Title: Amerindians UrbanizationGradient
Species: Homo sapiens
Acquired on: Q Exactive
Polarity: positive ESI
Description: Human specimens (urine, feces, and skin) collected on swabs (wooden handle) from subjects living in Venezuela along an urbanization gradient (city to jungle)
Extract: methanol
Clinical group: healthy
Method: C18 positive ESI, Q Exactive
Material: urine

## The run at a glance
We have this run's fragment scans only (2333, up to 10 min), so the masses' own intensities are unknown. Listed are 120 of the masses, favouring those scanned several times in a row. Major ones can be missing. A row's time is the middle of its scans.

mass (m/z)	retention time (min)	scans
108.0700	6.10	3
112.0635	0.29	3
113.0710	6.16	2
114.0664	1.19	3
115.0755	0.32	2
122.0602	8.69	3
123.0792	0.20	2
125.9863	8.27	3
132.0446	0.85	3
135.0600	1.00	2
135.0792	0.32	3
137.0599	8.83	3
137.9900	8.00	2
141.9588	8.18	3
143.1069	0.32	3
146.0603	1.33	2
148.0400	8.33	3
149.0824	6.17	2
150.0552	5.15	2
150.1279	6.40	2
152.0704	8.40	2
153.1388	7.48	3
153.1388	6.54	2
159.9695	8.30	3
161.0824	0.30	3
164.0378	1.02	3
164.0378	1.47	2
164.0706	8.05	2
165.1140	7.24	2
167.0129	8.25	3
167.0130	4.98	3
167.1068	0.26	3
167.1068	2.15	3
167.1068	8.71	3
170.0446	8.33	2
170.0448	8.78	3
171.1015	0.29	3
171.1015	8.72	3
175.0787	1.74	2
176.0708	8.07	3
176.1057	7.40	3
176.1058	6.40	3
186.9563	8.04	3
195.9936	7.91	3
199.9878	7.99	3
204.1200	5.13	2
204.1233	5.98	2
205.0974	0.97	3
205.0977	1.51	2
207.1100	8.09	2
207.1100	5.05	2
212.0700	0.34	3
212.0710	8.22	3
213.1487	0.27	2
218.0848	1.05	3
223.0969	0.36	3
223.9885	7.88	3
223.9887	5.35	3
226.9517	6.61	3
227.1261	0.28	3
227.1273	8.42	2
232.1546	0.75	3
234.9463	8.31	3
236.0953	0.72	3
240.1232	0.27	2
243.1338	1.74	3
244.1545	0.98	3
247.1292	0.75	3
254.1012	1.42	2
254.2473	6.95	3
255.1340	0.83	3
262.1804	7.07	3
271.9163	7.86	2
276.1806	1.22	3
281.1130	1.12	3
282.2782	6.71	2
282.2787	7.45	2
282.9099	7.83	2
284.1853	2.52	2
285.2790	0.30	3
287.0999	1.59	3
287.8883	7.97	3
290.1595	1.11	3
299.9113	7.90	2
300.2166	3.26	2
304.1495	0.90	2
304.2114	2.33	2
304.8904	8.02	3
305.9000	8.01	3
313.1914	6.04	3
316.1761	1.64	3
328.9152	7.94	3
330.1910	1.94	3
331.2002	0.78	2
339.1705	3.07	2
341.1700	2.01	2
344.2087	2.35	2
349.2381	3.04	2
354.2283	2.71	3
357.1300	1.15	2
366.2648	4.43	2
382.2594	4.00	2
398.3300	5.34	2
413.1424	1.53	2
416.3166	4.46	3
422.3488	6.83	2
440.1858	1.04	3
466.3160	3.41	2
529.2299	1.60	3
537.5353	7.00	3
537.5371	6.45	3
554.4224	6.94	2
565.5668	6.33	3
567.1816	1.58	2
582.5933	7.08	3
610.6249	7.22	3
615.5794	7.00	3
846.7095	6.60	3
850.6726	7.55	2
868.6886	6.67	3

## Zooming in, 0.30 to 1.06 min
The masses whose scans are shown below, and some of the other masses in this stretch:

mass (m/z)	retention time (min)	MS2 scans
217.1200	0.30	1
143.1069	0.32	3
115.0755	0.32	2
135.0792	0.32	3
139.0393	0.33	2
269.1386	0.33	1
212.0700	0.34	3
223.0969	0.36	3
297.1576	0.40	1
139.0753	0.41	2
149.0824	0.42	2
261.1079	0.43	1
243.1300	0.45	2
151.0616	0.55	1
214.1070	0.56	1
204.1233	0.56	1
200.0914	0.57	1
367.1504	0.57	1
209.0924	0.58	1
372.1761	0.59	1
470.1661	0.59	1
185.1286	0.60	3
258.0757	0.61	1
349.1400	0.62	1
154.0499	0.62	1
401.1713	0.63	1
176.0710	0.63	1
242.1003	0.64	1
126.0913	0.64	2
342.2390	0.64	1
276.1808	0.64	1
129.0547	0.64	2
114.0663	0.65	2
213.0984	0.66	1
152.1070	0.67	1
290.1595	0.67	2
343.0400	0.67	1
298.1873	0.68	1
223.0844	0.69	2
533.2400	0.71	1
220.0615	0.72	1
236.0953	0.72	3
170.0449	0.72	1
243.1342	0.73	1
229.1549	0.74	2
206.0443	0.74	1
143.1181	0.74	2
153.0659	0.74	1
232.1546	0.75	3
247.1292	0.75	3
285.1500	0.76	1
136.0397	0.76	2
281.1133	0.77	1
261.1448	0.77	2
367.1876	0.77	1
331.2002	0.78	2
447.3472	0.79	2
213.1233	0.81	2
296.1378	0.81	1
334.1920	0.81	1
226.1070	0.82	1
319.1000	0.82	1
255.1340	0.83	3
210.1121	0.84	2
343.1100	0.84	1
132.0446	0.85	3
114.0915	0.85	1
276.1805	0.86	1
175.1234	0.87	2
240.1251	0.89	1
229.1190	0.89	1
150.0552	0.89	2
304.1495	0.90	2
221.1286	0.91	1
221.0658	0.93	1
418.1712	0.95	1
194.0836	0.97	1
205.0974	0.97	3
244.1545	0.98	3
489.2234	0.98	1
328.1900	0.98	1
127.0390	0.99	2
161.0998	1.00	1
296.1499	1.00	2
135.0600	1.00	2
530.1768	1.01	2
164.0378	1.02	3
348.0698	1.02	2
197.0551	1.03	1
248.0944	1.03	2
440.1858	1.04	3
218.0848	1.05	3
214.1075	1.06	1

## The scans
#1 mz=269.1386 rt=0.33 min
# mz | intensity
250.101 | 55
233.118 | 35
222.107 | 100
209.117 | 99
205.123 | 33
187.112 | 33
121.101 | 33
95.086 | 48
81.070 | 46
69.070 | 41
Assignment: Ion formula C14H21O5+; adduct and structure open. Estimated probability 0.91.
Peak formulas, by exact mass: 69.070 = C5H9+; 81.070 = C6H9+; 95.086 = C7H11+; 121.101 = C9H13+; 187.112 = C13H15O+; 205.123 = C13H17O2+ loss of CH2O2 + H2O; 209.117 = C12H17O3+ loss of C2H4O2; 233.118 = C14H17O3+ loss of 2 H2O

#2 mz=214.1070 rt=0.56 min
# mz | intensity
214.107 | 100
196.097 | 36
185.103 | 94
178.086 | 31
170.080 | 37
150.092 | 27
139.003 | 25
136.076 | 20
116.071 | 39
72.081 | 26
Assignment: C10H16NO4+; most likely C10H15NO4 as [M+H]+. No structure assigned. Estimated probability 0.83.
Peak formulas, by exact mass: 72.081 = C4H10N+; 116.071 = C5H10NO2+ loss of C5H6O2; 136.076 = C8H10NO+ loss of C2H6O3; 150.092 = C9H12NO+ loss of CH2O2 + H2O; 178.086 = C10H12NO2+ loss of 2 H2O; 196.097 = C10H14NO3+ loss of H2O; 214.107 = C10H16NO4+ (precursor)

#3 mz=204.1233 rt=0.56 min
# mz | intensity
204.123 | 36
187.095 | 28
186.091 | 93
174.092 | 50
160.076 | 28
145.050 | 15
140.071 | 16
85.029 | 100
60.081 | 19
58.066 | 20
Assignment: Ion formula C9H18NO4+; adduct and structure open.

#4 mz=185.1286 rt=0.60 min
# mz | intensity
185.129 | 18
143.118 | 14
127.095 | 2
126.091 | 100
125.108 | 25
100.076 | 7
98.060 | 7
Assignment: Ion formula C9H17N2O2+; adduct and structure open. Estimated probability 1.00. Likely class: Pyrrolidines.
Peak formulas, by exact mass: 98.060 = C5H8NO+ loss of C4H9NO; 100.076 = C5H10NO+ loss of C4H7NO; 125.108 = C7H13N2+ loss of C2H4O2; 126.091 = C7H12NO+ loss of C2H5NO; 143.118 = C7H15N2O+ loss of C2H2O; 185.129 = C9H17N2O2+ (precursor)

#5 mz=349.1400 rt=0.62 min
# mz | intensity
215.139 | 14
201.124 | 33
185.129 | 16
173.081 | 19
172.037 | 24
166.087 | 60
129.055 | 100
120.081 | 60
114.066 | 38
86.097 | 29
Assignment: Ion formula probably C17H21N2O6+. Estimated probability 0.54.
Peak formulas, by exact mass: 86.097 = C5H12N+; 120.081 = C8H10N+; 129.055 = C6H9O3+; 166.087 = C9H12NO2+; 172.037 = C7H8O5+•; 173.081 = C8H13O4+; 185.129 = C9H17N2O2+; 201.124 = C9H17N2O3+

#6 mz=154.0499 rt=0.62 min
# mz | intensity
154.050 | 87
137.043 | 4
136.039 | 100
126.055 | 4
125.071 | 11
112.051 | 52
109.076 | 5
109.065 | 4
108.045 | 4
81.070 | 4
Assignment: C7H8NO3+; most likely C7H7NO3 as [M+H]+. No structure assigned. Estimated probability 0.94.
Peak formulas, by exact mass: 126.055 = C6H8NO2+ loss of CO; 136.039 = C7H6NO2+ loss of H2O; 154.050 = C7H8NO3+ (precursor)

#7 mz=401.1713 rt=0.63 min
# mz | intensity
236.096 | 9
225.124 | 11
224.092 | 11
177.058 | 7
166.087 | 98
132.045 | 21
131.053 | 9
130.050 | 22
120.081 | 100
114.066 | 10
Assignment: C21H25N2O6+; most likely C21H24N2O6 as [M+H]+. No structure assigned. Estimated probability 0.81.
Peak formulas, by exact mass: 120.081 = C8H10N+; 130.050 = C5H8NO3+; 132.045 = C8H6NO+; 166.087 = C9H12NO2+; 224.092 = C11H14NO4+; 225.124 = C11H17N2O3+

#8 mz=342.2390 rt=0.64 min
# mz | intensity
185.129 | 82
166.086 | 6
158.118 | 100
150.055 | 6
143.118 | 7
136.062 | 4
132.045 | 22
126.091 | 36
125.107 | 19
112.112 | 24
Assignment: Low-mass fragments fit 125.107 C7H13N2+, 112.112 C7H14N+. Formula candidates: C17H32N3O4+, score 0.37.

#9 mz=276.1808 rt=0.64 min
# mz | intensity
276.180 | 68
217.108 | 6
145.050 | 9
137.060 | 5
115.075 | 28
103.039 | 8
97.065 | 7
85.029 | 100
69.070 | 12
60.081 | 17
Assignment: Level 3: CAR 6:0;O | C13H25NO5 | [M+H]+.
Peak formulas, by exact mass: 60.081 = C3H10N+; 69.070 = C5H9+; 85.029 = C4H5O2+; 97.065 = C6H9O+; 103.039 = C4H7O3+; 115.075 = C6H11O2+; 137.060 = C8H9O2+; 145.050 = C6H9O4+; 217.108 = C10H17O5+ loss of C3H9N; 276.180 = C13H26NO5+ (precursor)

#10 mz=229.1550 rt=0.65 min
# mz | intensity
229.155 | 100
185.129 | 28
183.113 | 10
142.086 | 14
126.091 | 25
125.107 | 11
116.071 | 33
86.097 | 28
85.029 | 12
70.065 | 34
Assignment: C11H21N2O3+; most likely C11H20N2O3 as [M+H]+. No structure assigned. Estimated probability 0.92.
Peak formulas, by exact mass: 70.065 = C4H8N+; 85.029 = C4H5O2+; 86.097 = C5H12N+; 116.071 = C5H10NO2+; 125.107 = C7H13N2+; 126.091 = C7H12NO+; 142.086 = C7H12NO2+ loss of C4H9NO; 183.113 = C9H15N2O2+ loss of C2H6O; 185.129 = C9H17N2O2+ loss of C2H4O; 229.155 = C11H21N2O3+ (precursor)

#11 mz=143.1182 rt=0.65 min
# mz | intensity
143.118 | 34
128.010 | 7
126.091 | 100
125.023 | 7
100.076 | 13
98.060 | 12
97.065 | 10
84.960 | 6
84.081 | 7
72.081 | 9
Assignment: Ion formula C7H15N2O+; adduct and structure open. Estimated probability 1.00.
Peak formulas, by exact mass: 72.081 = C4H10N+ loss of C3H5NO; 84.081 = C5H10N+ loss of C2H5NO; 97.065 = C6H9O+ loss of CH6N2; 98.060 = C5H8NO+ loss of C2H7N; 100.076 = C5H10NO+ loss of C2H5N; 126.091 = C7H12NO+ loss of NH3; 143.118 = C7H15N2O+ (precursor)

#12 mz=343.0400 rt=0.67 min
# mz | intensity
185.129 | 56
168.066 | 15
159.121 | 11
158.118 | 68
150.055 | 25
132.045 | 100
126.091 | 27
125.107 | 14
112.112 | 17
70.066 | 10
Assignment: Low-mass fragments fit 125.107 C7H13N2+, 112.112 C7H14N+, 70.066 C4H8N+.

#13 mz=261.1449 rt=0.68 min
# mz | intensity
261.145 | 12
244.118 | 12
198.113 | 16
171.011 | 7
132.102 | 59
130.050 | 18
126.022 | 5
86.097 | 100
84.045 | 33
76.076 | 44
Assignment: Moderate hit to gamma-Glutamylleucine, CC(C)CC(N=C(O)CCC(N)C(=O)O)C(=O)O; C11H20N2O5 as [M+H]+. The formula is firmer than the structure.
Peak formulas, by exact mass: 84.045 = C4H6NO+; 86.097 = C5H12N+; 130.050 = C5H8NO3+; 132.102 = C6H14NO2+; 198.113 = C10H16NO3+ loss of CH5NO2; 244.118 = C11H18NO5+ loss of NH3; 261.145 = C11H21N2O5+ (precursor)

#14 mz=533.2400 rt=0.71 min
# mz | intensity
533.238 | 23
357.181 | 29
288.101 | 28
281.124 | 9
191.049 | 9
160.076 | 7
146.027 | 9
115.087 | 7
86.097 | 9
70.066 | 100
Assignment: C21H37N6O8S+; most likely C21H36N6O8S as [M+H]+. No structure assigned. Estimated probability 0.96.
Peak formulas, by exact mass: 70.066 = C4H8N+; 86.097 = C5H12N+; 115.087 = C5H11N2O+; 146.027 = C5H8NO2S+; 160.076 = C10H10NO+; 533.238 = C21H37N6O8S+ (precursor)

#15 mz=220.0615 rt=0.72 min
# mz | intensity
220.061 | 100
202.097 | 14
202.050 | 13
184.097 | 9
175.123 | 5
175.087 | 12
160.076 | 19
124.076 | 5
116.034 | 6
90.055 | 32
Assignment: Losses from the precursor: H2O to 202.050.

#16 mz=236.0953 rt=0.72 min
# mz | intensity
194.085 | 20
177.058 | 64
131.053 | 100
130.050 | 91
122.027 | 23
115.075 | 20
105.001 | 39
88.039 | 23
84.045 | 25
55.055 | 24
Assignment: C9H18NO4S+; most likely C9H17NO4S as [M+H]+. No structure assigned. Estimated probability 1.00.
Chance of each structure for C9H17NO4S [M+H]+: 2-acetamido-3-(4-hydroxybutan-2-ylsulfanyl)propanoic acid, CC(=O)NC(CSC(C)CCO)C(=O)O: 12%; CC(=O)NC(CSCC(C)CO)C(=O)O: 5%; other: 83%
Peak formulas, by exact mass: 55.055 = C4H7+; 84.045 = C4H6NO+; 88.039 = C3H6NO2+; 105.001 = C3H5O2S+; 115.075 = C6H11O2+; 122.027 = C3H8NO2S+; 130.050 = C5H8NO3+; 131.053 = C6H11OS+; 177.058 = C7H13O3S+ loss of C2H5NO; 194.085 = C7H16NO3S+ loss of C2H2O

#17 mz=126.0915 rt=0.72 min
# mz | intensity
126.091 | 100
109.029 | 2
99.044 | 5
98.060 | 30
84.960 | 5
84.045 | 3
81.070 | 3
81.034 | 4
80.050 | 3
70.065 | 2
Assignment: Ion formula C7H12NO+; adduct and structure open. Possibly formed in the source. Estimated probability 0.95.
Peak formulas, by exact mass: 70.065 = C4H8N+ loss of C3H4O; 80.050 = C5H6N+ loss of C2H6O; 81.034 = C5H5O+ loss of C2H7N; 81.070 = C6H9+ loss of CH3NO; 84.045 = C4H6NO+ loss of C3H6; 98.060 = C5H8NO+ loss of C2H4; 126.091 = C7H12NO+ (precursor)

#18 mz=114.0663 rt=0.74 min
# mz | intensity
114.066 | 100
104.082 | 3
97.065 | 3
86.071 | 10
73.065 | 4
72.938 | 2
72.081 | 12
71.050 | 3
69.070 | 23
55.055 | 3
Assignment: Ion formula probably C4H8N3O+. A better scan would help confirm this.

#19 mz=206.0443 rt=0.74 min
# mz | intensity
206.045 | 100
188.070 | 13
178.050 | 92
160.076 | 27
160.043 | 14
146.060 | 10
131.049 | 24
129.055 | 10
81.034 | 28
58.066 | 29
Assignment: Ion formula C10H8NO4+; adduct and structure open. Estimated probability 1.00.
Chance of each structure for C10H7NO4 [M+H]+: xanthurenic acid, O=C(O)c1cc(O)c2cccc(O)c2n1: 26%; other: 74%
Peak formulas, by exact mass: 81.034 = C5H5O+; 131.049 = C9H7O+ loss of CHNO3; 178.050 = C9H8NO3+ loss of CO; 206.045 = C10H8NO4+ (precursor)

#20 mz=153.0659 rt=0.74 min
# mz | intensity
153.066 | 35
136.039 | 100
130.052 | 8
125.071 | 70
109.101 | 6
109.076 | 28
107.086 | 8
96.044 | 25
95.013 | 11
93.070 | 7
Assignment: C7H9N2O2+; most likely C7H8N2O2 as [M+H]+. No structure assigned. Estimated probability 0.89.
Peak formulas, by exact mass: 95.013 = C5H3O2+ loss of C2H6N2; 96.044 = C5H6NO+ loss of C2H3NO; 109.076 = C6H9N2+ loss of CO2; 125.071 = C6H9N2O+ loss of CO; 136.039 = C7H6NO2+ loss of NH3; 153.066 = C7H9N2O2+ (precursor)

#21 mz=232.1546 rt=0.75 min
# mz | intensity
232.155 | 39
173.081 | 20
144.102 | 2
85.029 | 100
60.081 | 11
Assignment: Fragments are those of a acylcarnitine. Mass fits CAR 4:0, C11H21NO4, as [M+H]+.
Peak formulas, by exact mass: 60.081 = C3H10N+; 85.029 = C4H5O2+; 173.081 = C8H13O4+ loss of C3H9N; 232.155 = C11H22NO4+ (precursor)

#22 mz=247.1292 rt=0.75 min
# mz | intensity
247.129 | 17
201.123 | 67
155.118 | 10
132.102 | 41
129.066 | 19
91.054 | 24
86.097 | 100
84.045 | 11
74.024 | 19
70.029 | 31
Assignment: C10H19N2O5+; most likely C10H18N2O5 as [M+H]+. No structure assigned. Estimated probability 0.96.
Chance of each structure for C10H18N2O5 [M+H]+: beta-Aspartylleucine, CC(C)CC(NC(=O)CC(N)C(=O)O)C(=O)O: 43%; Asp-Ile, CCC(C)C(NC(=O)C(N)CC(=O)O)C(=O)O: 3%; other: 54%
Peak formulas, by exact mass: 70.029 = C3H4NO+; 74.024 = C2H4NO2+; 84.045 = C4H6NO+; 86.097 = C5H12N+; 91.054 = C7H7+; 129.066 = C5H9N2O2+; 132.102 = C6H14NO2+; 155.118 = C8H15N2O+ loss of C2H4O4; 201.123 = C9H17N2O3+ loss of CH2O2; 247.129 = C10H19N2O5+ (precursor)

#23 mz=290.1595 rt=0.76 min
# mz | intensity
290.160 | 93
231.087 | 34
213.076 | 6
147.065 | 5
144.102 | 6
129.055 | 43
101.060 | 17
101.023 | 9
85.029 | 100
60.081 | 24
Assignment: Tentatively the lipid CAR 6:1;O2 (C13H23NO6, [M+H]+). Estimated probability 0.74.
Peak formulas, by exact mass: 60.081 = C3H10N+; 85.029 = C4H5O2+; 101.023 = C4H5O3+; 101.060 = C5H9O2+; 129.055 = C6H9O3+; 144.102 = C7H14NO2+; 147.065 = C6H11O4+; 213.076 = C10H13O5+; 231.087 = C10H15O6+ loss of C3H9N; 290.160 = C13H24NO6+ (precursor)

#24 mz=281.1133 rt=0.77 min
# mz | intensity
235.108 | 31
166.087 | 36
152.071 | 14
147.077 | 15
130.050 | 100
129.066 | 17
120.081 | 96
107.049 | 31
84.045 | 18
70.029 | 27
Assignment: C13H17N2O5+; most likely C13H16N2O5 as [M+H]+. No structure assigned. Estimated probability 0.98.
Chance of each structure for C13H16N2O5 [M+H]+: 3-hydroxyphenylacetoylglutamine, NC(=O)CCC(NC(=O)Cc1cccc(O)c1)C(=O)O: 10%; NC(=O)CCC(NC(=O)Cc1ccc(O)cc1)C(=O)O (in silico): 6%; other: 84%
Peak formulas, by exact mass: 70.029 = C3H4NO+; 84.045 = C4H6NO+; 107.049 = C7H7O+; 120.081 = C8H10N+; 129.066 = C5H9N2O2+; 130.050 = C5H8NO3+; 147.077 = C5H11N2O3+; 152.071 = C8H10NO2+; 166.087 = C9H12NO2+; 235.108 = C12H15N2O3+ loss of CH2O2

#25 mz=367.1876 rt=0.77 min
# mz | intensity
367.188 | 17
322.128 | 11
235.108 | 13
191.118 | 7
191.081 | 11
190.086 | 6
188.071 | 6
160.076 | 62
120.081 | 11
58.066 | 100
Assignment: C18H27N2O6+; most likely C18H26N2O6 as [M+H]+. No structure assigned. Estimated probability 0.95.
Chance of each structure for C18H26N2O6 [M+H]+: CN(C)CCc1c[nH]c2ccc(OC3OC(CO)C(O)C(O)C3O)cc12: 21%; CN(C)CCc1c[nH]c2cc(OC3OC(CO)C(O)C(O)C3O)ccc12: 11%; CN(C)CCc1c[nH]c2c(OC3OC(CO)C(O)C(O)C3O)cccc12: 5%; CN(C)CCc1c[nH]c2cccc(OC3(CO)OC(CO)C(O)C3O)c12: 3%; other: 60%
Peak formulas, by exact mass: 58.066 = C3H8N+; 120.081 = C8H10N+; 160.076 = C10H10NO+; 188.071 = C11H10NO2+; 190.086 = C11H12NO2+; 191.081 = C10H11N2O2+; 191.118 = C11H15N2O+; 235.108 = C12H15N2O3+; 322.128 = C16H20NO6+ loss of C2H7N; 367.188 = C18H27N2O6+ (precursor)

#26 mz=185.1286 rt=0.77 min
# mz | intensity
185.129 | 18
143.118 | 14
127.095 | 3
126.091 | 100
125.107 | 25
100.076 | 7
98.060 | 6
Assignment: Ion formula C9H17N2O2+; adduct and structure open. Estimated probability 1.00.
Peak formulas, by exact mass: 98.060 = C5H8NO+ loss of C4H9NO; 100.076 = C5H10NO+ loss of C4H7NO; 125.107 = C7H13N2+ loss of C2H4O2; 126.091 = C7H12NO+ loss of C2H5NO; 143.118 = C7H15N2O+ loss of C2H2O; 185.129 = C9H17N2O2+ (precursor)

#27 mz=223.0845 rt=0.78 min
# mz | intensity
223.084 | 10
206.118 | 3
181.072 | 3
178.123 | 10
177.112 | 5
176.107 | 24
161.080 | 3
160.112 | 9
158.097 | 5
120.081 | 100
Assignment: Ion formula probably C12H12N2NaO+. This ion alone may not settle the call. Estimated probability 0.56.
Peak formulas, by exact mass: 120.081 = C8H10N+; 158.097 = C11H12N+ loss of CNNaO; 223.084 = C12H12N2NaO+ (precursor)

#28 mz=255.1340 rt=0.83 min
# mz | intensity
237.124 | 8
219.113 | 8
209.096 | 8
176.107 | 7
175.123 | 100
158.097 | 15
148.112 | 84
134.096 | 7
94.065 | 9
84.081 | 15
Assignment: Tentatively pyrraline, NC(CCCCn1c(C=O)ccc1CO)C(=O)O (C12H18N2O4, [M+H]+). Estimated probability 0.69. Likely class: Carboxylic acids and derivatives.
Chance of each structure for C12H18N2O4 [M+H]+: pyrraline, NC(CCCCn1c(C=O)ccc1CO)C(=O)O: 69%; NC(CCCCc1cc(CO)[nH]c1C=O)C(=O)O: 4%; other: 27%
Peak formulas, by exact mass: 84.081 = C5H10N+; 94.065 = C6H8N+; 134.096 = C9H12N+; 148.112 = C10H14N+; 158.097 = C11H12N+; 175.123 = C11H15N2+ loss of CH4O4; 176.107 = C11H14NO+ loss of CH5NO3; 219.113 = C12H15N2O2+ loss of 2 H2O; 237.124 = C12H17N2O3+ loss of H2O

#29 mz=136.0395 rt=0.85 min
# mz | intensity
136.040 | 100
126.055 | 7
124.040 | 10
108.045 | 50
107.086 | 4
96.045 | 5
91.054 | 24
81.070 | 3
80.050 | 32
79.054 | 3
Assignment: Appears at about the same time as scan 20, and together they fit one molecule, C7H8N2O2, as [M+H]+ there and [M+H-NH3]+ here. The ion is then C7H6NO2+.
Peak formulas, by exact mass: 80.050 = C5H6N+ loss of C2O2; 108.045 = C6H6NO+ loss of CO; 136.040 = C7H6NO2+ (precursor)

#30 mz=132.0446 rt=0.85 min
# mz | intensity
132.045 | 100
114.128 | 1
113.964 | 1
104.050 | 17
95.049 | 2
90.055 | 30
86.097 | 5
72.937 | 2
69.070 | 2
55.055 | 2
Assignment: Ion formula C8H6NO+; adduct and structure open. This ion alone may not settle the call.

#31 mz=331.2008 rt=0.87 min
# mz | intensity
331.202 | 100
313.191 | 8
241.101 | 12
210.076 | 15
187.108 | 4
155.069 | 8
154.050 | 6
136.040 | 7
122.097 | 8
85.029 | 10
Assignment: Losses from the precursor: H2O to 313.191. Low-mass fragments fit 122.097 C8H12N+, 85.029 C4H5O2+.

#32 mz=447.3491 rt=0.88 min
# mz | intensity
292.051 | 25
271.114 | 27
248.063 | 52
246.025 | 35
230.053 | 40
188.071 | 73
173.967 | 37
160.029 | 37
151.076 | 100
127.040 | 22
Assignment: Low-mass fragments fit 127.040 C6H7O3+.

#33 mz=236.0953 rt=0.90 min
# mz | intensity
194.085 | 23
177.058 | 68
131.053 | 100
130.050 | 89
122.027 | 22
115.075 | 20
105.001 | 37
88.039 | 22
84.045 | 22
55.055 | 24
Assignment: C9H18NO4S+; most likely C9H17NO4S as [M+H]+. No structure assigned. Estimated probability 1.00.
Chance of each structure for C9H17NO4S [M+H]+: 2-acetamido-3-(4-hydroxybutan-2-ylsulfanyl)propanoic acid, CC(=O)NC(CSC(C)CCO)C(=O)O: 12%; CC(=O)NC(CSCC(C)CO)C(=O)O: 5%; other: 83%
Peak formulas, by exact mass: 55.055 = C4H7+; 84.045 = C4H6NO+; 88.039 = C3H6NO2+; 105.001 = C3H5O2S+; 115.075 = C6H11O2+; 122.027 = C3H8NO2S+; 130.050 = C5H8NO3+; 131.053 = C6H11OS+; 177.058 = C7H13O3S+ loss of C2H5NO; 194.085 = C7H16NO3S+ loss of C2H2O

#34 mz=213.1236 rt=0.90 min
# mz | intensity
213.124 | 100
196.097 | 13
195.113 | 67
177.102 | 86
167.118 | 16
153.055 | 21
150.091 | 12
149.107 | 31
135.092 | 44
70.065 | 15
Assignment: C10H17N2O3+; most likely C10H16N2O3 as [M+H]+. No structure assigned. A better scan would help confirm this. Estimated probability 0.77.
Peak formulas, by exact mass: 70.065 = C4H8N+; 135.092 = C8H11N2+ loss of C2H6O3; 149.107 = C9H13N2+ loss of CH2O2 + H2O; 150.091 = C9H12NO+ loss of CH5NO2; 153.055 = C8H9O3+ loss of C2H8N2; 167.118 = C9H15N2O+ loss of CH2O2; 177.102 = C10H13N2O+ loss of 2 H2O; 195.113 = C10H15N2O2+ loss of H2O; 196.097 = C10H14NO3+ loss of NH3; 213.124 = C10H17N2O3+ (precursor)

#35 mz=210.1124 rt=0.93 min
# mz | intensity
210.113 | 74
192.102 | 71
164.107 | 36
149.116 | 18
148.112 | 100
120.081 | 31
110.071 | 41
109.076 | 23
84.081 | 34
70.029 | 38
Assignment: Ion formula C11H16NO3+; adduct and structure open. Possibly formed in the source. Estimated probability 1.00.
Peak formulas, by exact mass: 70.029 = C3H4NO+; 84.081 = C5H10N+; 120.081 = C8H10N+ loss of C3H6O3; 148.112 = C10H14N+ loss of CH2O3; 164.107 = C10H14NO+ loss of CH2O2; 192.102 = C11H14NO2+ loss of H2O; 210.113 = C11H16NO3+ (precursor)

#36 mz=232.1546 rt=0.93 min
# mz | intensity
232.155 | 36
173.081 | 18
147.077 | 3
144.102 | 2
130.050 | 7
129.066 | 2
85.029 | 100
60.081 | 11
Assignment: Ion formula C11H22NO4+; adduct and structure open. Estimated probability 1.00.
Peak formulas, by exact mass: 60.081 = C3H10N+; 85.029 = C4H5O2+; 130.050 = C5H8NO3+; 173.081 = C8H13O4+ loss of C3H9N; 232.155 = C11H22NO4+ (precursor)

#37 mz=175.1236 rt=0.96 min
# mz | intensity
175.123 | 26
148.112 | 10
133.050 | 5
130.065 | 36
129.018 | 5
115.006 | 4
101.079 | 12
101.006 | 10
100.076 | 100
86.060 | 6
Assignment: Ion formula C11H15N2+; adduct and structure open. A better scan would help confirm this. Some main peaks are unassigned, so the spectrum may be mixed.

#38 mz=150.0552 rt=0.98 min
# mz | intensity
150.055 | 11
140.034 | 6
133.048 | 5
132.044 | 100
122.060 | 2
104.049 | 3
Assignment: Ion formula C8H8NO2+; adduct and structure open. Estimated probability 1.00.
Peak formulas, by exact mass: 132.044 = C8H6NO+ loss of H2O; 150.055 = C8H8NO2+ (precursor)

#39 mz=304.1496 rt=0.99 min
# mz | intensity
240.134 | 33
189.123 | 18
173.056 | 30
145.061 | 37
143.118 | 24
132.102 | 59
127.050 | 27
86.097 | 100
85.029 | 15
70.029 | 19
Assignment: C12H22N3O6+; most likely C12H21N3O6 as [M+H]+. No structure assigned. Estimated probability 0.98.
Chance of each structure for C12H21N3O6 [M+H]+: Asp-Gly-Leu, CC(C)CC(NC(=O)CNC(=O)C(N)CC(=O)O)C(=O)O: 16%; Asp-Gly-Ile, CCC(C)C(NC(=O)CNC(=O)C(N)CC(=O)O)C(=O)O: 9%; other: 75%
Peak formulas, by exact mass: 70.029 = C3H4NO+; 85.029 = C4H5O2+; 86.097 = C5H12N+; 127.050 = C5H7N2O2+; 132.102 = C6H14NO2+; 143.118 = C7H15N2O+; 145.061 = C5H9N2O3+; 173.056 = C6H9N2O4+; 189.123 = C8H17N2O3+; 240.134 = C11H18N3O3+ loss of CH2O2 + H2O

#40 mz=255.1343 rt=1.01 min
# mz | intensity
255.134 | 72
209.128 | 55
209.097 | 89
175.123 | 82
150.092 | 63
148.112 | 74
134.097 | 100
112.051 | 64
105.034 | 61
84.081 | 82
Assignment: C12H19N2O4+; most likely C12H18N2O4 as [M+H]+. No structure assigned. Estimated probability 0.84.
Chance of each structure for C12H18N2O4 [M+H]+: pyrraline, NC(CCCCn1c(C=O)ccc1CO)C(=O)O: 24%; other: 76%
Peak formulas, by exact mass: 84.081 = C5H10N+; 105.034 = C7H5O+; 134.097 = C9H12N+; 148.112 = C10H14N+; 150.092 = C9H12NO+; 175.123 = C11H15N2+ loss of CH4O4; 209.128 = C11H17N2O2+ loss of CH2O2; 255.134 = C12H19N2O4+ (precursor)

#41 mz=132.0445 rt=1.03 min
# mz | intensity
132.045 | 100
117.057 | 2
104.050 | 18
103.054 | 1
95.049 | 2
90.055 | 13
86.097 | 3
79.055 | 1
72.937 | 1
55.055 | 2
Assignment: Ion formula C8H6NO+; adduct and structure open. This ion alone may not settle the call.

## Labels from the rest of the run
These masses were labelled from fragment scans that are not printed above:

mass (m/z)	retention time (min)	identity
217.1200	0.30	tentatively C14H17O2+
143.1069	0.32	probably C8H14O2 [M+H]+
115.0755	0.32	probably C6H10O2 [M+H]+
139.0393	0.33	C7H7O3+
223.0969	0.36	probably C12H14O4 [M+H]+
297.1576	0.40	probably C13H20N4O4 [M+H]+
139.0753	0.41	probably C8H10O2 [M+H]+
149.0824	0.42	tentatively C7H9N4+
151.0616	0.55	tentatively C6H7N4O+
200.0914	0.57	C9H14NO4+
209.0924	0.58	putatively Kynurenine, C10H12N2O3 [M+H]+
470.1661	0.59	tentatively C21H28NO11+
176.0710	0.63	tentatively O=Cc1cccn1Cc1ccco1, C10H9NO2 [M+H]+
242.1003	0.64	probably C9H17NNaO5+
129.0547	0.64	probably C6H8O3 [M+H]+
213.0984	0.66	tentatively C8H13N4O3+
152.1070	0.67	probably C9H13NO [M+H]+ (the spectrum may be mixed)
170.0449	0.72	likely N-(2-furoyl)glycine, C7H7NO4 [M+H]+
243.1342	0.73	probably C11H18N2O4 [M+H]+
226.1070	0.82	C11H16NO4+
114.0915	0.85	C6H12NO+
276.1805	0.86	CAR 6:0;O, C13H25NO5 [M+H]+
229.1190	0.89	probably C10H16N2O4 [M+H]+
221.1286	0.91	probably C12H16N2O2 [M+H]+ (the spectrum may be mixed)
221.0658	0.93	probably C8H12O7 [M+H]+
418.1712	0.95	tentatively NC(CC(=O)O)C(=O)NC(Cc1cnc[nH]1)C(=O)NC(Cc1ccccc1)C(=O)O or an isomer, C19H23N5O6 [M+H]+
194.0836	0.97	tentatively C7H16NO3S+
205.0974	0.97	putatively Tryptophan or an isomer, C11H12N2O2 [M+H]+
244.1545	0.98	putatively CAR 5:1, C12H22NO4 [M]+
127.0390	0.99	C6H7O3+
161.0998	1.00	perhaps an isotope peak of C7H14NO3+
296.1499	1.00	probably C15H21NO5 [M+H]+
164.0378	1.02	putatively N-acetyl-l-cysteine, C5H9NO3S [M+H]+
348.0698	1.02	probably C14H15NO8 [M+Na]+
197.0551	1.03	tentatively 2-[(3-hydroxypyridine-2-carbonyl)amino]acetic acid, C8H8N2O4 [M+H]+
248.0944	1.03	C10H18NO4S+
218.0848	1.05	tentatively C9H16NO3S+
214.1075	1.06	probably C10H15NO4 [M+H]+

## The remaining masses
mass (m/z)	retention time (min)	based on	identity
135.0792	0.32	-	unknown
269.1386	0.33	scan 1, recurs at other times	C14H21O5+ (perhaps background, or a peak's tail)
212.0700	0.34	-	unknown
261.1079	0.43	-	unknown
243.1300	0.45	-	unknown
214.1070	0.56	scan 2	probably C10H15NO4 [M+H]+
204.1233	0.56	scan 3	probably C9H18NO4+
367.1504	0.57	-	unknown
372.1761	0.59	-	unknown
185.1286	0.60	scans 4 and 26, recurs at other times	C9H17N2O2+ (perhaps background, or a peak's tail)
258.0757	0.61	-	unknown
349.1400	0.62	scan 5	tentatively C17H21N2O6+
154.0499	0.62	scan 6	probably C7H7NO3 [M+H]+
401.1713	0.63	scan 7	probably C21H24N2O6 [M+H]+
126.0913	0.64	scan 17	C7H12NO+
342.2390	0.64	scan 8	unknown
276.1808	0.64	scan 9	CAR 6:0;O, C13H25NO5 [M+H]+
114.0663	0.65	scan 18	tentatively C4H8N3O+
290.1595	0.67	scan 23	tentatively CAR 6:1;O2, C13H23NO6 [M+H]+
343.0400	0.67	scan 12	unknown
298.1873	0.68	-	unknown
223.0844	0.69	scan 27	tentatively C12H12N2NaO+
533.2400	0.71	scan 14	probably C21H36N6O8S [M+H]+
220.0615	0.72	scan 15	unknown
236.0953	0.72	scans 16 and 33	probably C9H17NO4S [M+H]+
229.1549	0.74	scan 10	probably C11H20N2O3 [M+H]+
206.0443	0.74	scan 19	C10H8NO4+
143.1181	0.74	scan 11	C7H15N2O+
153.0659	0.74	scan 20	probably C7H8N2O2 [M+H]+
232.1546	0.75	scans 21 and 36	CAR 4:0, C11H21NO4 [M+H]+
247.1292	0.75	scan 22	probably C10H18N2O5 [M+H]+
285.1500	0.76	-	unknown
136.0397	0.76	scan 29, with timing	probably [M+H-NH3]+ of the molecule that gives 153.0659 (C7H8N2O2)
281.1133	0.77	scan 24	probably C13H16N2O5 [M+H]+
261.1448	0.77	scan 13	tentatively gamma-Glutamylleucine or an isomer, C11H20N2O5 [M+H]+
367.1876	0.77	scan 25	probably C18H26N2O6 [M+H]+
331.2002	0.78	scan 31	unknown
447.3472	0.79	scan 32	unknown
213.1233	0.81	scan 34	probably C10H16N2O3 [M+H]+
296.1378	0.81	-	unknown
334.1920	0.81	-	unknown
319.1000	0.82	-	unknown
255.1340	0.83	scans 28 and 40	tentatively pyrraline, C12H18N2O4 [M+H]+
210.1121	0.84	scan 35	C11H16NO3+
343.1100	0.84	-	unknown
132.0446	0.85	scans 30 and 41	probably C8H6NO+
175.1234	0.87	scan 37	probably C11H15N2+ (the spectrum may be mixed)
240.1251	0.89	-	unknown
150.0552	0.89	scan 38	C8H8NO2+
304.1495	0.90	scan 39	probably C12H21N3O6 [M+H]+
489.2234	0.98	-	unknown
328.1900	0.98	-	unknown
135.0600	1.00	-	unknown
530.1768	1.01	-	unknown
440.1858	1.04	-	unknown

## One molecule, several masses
- At 0.74 min, 2 masses probably come from one molecule, C7H8N2O2: 153.0659 [M+H]+ and 136.0397 [M+H-NH3]+.